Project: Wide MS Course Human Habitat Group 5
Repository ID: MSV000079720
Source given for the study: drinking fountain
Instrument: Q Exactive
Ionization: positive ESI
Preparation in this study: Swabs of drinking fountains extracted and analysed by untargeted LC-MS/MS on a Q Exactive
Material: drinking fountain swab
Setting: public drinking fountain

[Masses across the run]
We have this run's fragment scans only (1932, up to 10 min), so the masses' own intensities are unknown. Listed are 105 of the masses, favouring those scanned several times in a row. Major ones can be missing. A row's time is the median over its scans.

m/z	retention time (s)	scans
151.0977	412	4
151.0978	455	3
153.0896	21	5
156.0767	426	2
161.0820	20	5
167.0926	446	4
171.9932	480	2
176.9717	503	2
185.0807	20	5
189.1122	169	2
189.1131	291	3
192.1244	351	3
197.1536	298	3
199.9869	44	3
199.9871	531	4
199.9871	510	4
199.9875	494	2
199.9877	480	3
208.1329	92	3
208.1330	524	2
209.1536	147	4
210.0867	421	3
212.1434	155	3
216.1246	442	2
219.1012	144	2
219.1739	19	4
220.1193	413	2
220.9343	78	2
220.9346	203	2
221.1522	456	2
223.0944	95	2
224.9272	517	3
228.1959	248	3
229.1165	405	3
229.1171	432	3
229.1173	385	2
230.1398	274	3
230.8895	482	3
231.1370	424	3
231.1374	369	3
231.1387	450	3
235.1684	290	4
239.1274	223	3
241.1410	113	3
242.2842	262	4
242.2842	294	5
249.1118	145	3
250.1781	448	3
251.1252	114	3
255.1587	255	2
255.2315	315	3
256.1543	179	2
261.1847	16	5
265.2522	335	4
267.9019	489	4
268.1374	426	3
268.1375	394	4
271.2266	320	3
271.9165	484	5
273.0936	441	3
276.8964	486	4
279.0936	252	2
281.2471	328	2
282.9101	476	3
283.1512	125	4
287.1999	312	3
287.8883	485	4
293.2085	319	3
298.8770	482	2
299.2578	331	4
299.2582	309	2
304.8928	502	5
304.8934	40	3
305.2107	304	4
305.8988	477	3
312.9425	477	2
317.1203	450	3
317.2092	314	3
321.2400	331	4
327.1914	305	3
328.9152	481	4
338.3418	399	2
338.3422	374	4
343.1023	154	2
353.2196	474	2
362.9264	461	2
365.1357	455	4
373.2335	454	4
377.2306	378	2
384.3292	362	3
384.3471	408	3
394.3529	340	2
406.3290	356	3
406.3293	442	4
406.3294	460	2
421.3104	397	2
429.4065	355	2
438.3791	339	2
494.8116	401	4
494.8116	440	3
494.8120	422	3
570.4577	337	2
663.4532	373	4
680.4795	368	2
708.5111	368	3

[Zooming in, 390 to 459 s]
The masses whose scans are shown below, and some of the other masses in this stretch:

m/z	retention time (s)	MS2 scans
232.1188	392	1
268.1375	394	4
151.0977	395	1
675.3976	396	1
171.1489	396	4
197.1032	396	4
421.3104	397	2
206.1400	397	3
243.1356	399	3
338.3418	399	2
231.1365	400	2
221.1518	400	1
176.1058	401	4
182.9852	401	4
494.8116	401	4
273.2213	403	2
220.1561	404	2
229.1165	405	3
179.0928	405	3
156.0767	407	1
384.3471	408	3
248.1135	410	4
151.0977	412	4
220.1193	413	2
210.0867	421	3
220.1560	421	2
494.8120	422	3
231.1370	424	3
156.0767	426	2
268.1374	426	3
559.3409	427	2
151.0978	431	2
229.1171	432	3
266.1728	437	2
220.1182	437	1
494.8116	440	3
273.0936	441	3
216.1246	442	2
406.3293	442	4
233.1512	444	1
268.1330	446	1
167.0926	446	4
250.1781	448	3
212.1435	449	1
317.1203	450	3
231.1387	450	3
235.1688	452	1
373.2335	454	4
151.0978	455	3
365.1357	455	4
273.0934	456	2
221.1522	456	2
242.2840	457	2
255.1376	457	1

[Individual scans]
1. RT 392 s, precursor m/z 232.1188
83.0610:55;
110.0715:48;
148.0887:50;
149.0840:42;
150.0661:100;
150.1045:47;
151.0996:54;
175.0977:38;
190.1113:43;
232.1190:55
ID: Ion formula probably C11H14N5O+. This spectrum alone may not be enough to confirm it. Confidence 0.70.
Fragment ions:
  232.1190 C11H14N5O+ (precursor)
  175.0977 C9H11N4+ (loss of C2H3NO)
  151.0996 C9H13NO+•
  150.0661 C7H8N3O+ (loss of C4H6N2)
  149.0840 C9H11NO+•
  110.0715 C5H8N3+ (loss of C6H6N2O)
  83.0610 C4H7N2+ (loss of C7H7N3O)

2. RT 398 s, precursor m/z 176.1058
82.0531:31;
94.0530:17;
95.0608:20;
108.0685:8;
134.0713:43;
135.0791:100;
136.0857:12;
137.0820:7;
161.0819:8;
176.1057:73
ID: Small ions: 134.0713 C7H8N3+.

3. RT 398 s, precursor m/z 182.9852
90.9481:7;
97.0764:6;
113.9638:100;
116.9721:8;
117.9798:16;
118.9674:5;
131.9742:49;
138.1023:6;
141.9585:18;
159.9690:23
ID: Likely inorganic or metal-containing ion. Confidence 0.80.

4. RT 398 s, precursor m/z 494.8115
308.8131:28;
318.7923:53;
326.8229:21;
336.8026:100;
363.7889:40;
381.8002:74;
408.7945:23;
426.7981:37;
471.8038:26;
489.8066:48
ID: Likely inorganic or metal-containing ion. Confidence 0.80.

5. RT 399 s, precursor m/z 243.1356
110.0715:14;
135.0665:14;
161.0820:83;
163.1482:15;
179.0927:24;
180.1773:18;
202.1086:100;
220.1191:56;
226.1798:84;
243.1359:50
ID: Ion formula C12H15N6+; adduct and structure open. This ion alone may not settle the call. Much of the strong signal is not assigned to this ion.

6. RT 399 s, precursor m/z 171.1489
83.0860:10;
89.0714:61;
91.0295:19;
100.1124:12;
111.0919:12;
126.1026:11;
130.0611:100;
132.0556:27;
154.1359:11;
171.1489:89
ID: Ion formula probably C9H19N2O+. This spectrum alone may not be enough to confirm it.

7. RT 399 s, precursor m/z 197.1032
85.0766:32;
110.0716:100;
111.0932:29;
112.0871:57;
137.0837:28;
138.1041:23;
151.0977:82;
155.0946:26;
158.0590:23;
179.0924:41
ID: Likely formula C8H12N4O2 ([M+H]+, ion C8H13N4O2+). Confidence 0.83.
Fragment ions:
  179.0924 C8H11N4O+ (loss of H2O)
  151.0977 C7H11N4+ (loss of CH2O2)
  112.0871 C5H10N3+ (loss of C3H3NO2)
  110.0716 C5H8N3+ (loss of C3H5NO2)
  85.0766 C4H9N2+ (loss of C4H4N2O2)
Chance of each structure for C8H12N4O2 [M+H]+:
  2-acetamido-3-(1H-imidazol-5-yl)propanamide, CC(=O)NC(Cc1cnc[nH]1)C(N)=O 0.09
  N-acetyl-2-amino-3-(1H-imidazol-5-yl)propanamide, CC(=O)NC(=O)C(N)Cc1cnc[nH]1 0.06
  CC(=N)NC(Cc1cnc[nH]1)C(=O)O (in silico) 0.03
  not listed 0.82

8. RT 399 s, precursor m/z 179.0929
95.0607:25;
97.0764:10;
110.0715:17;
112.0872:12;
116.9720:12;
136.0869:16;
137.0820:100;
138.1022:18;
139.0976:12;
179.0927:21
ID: Likely formula C8H10N4O ([M+H]+, ion C8H11N4O+). Confidence 0.83.
Fragment ions:
  179.0927 C8H11N4O+ (precursor)
  137.0820 C6H9N4+ (loss of C2H2O)
  136.0869 C7H10N3+ (loss of HNCO)
  112.0872 C5H10N3+ (loss of C3HNO)
  110.0715 C5H8N3+ (loss of C3H3NO)
  97.0764 C5H9N2+ (loss of C3H2N2O)
  95.0607 C5H7N2+ (loss of C3H4N2O)

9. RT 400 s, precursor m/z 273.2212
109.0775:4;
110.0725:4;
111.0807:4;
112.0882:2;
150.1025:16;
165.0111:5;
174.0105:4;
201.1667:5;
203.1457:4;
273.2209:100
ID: Ion formula probably C19H29O+. This spectrum alone may not be enough to confirm it.

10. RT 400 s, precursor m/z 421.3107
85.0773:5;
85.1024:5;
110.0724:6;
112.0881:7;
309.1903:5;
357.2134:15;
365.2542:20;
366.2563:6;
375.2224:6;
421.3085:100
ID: No annotation.

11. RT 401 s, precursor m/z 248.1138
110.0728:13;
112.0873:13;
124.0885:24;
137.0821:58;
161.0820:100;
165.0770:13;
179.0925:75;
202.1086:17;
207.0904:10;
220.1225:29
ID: Ion formula probably C11H14N5O2+. Confidence 0.61.
Fragment ions:
  202.1086 C10H12N5+ (loss of CH2O2)
  179.0925 C8H11N4O+ (loss of C3H3NO)
  165.0770 C7H9N4O+ (loss of C4H5NO)
  161.0820 C8H9N4+ (loss of C3H5NO2)
  137.0821 C6H9N4+ (loss of C5H5NO2)
  112.0873 C5H10N3+ (loss of C6H4N2O2)

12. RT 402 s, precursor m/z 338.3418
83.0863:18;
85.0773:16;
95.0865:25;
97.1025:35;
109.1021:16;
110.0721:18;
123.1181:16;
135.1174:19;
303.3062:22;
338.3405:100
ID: Neutral losses: H2O + NH3 to 303.3062. Small ions: 135.1174 C10H15+, 110.0721 C5H8N3+.

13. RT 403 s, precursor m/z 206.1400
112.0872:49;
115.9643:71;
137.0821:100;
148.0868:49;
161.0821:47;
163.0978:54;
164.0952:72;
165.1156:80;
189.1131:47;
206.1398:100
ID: Ion formula probably C10H16N5+. Confidence 0.68.
Fragment ions:
  206.1398 C10H16N5+ (precursor)
  189.1131 C10H13N4+ (loss of NH3)
  163.0978 C8H11N4+ (loss of C2H5N)
  161.0821 C8H9N4+ (loss of C2H7N)
  148.0868 C8H10N3+ (loss of C2H6N2)
  137.0821 C6H9N4+ (loss of C4H7N)
  112.0872 C5H10N3+ (loss of C5H6N2)

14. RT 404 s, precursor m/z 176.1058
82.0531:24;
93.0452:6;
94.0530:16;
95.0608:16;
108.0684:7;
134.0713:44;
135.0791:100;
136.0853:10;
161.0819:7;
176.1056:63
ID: Small ions: 134.0713 C7H8N3+.

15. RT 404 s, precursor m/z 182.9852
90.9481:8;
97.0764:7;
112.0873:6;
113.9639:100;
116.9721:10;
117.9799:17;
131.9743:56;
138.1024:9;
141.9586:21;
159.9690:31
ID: Likely inorganic or metal-containing ion. Confidence 0.80.

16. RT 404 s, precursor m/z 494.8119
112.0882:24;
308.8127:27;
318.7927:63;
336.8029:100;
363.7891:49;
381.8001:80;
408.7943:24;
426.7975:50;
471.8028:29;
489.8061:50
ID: Likely inorganic or metal-containing ion. Confidence 0.80.

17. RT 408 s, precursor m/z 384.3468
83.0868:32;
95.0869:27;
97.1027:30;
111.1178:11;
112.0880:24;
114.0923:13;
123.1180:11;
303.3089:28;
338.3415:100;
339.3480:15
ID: Likely formula C23H45NO3 ([M+H]+, ion C23H46NO3+).

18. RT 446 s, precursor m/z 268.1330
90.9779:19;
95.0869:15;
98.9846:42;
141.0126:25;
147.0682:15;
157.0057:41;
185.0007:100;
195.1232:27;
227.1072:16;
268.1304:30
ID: Unassigned.

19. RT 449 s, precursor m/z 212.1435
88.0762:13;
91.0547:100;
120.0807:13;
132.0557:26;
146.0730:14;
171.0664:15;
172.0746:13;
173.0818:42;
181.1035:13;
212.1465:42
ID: Likely dibemethine, CN(Cc1ccccc1)Cc1ccccc1 (C15H17N, [M+H]+).

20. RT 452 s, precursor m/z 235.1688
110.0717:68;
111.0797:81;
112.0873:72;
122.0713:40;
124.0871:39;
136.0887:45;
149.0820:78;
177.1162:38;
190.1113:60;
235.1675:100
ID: Neutral losses: C2H7N to 190.1113. Small ions: 112.0873 C5H10N3+, 110.0717 C5H8N3+.

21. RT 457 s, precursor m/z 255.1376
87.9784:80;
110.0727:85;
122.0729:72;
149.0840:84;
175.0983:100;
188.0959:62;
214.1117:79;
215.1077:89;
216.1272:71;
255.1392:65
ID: Unassigned.

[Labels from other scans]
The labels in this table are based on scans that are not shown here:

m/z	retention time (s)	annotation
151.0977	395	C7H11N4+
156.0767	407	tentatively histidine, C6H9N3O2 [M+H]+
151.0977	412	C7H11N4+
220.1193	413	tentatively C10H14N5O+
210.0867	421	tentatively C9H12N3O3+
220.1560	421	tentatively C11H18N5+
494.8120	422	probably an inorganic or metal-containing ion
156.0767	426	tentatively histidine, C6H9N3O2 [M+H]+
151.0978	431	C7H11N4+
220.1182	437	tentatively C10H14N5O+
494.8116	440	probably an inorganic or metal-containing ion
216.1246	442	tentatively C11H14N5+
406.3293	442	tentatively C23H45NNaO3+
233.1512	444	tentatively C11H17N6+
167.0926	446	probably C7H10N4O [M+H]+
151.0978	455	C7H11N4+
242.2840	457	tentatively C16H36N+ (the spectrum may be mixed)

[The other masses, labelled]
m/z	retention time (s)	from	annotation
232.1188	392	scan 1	tentatively C11H14N5O+
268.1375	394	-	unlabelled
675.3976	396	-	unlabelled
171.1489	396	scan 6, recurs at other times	tentatively C9H19N2O+ (perhaps background, or a peak's tail)
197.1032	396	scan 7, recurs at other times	probably C8H12N4O2 [M+H]+ (perhaps background, or a peak's tail)
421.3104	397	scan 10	unlabelled
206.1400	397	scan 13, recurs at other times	tentatively C10H16N5+ (perhaps background, or a peak's tail)
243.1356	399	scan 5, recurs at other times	probably C12H15N6+ (the spectrum may be mixed) (perhaps background, or a peak's tail)
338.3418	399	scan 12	unlabelled
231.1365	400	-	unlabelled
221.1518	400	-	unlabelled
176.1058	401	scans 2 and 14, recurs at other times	unlabelled (perhaps background, or a peak's tail)
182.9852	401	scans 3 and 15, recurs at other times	probably an inorganic or metal-containing ion (perhaps background, or a peak's tail)
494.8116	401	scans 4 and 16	probably an inorganic or metal-containing ion
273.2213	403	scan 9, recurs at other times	tentatively C19H29O+ (perhaps background, or a peak's tail)
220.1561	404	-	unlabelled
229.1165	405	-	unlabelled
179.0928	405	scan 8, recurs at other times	probably C8H10N4O [M+H]+ (perhaps background, or a peak's tail)
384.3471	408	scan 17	probably C23H45NO3 [M+H]+
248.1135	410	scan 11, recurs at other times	tentatively C11H14N5O2+ (perhaps background, or a peak's tail)
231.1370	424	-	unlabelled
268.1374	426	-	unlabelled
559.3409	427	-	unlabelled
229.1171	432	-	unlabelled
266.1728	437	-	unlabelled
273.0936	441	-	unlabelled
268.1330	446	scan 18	unlabelled
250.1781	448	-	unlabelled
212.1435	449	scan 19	likely dibemethine, C15H17N [M+H]+
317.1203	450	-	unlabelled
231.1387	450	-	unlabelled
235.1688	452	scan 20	unlabelled
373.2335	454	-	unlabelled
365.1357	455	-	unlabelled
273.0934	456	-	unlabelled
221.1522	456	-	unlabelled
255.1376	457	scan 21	unlabelled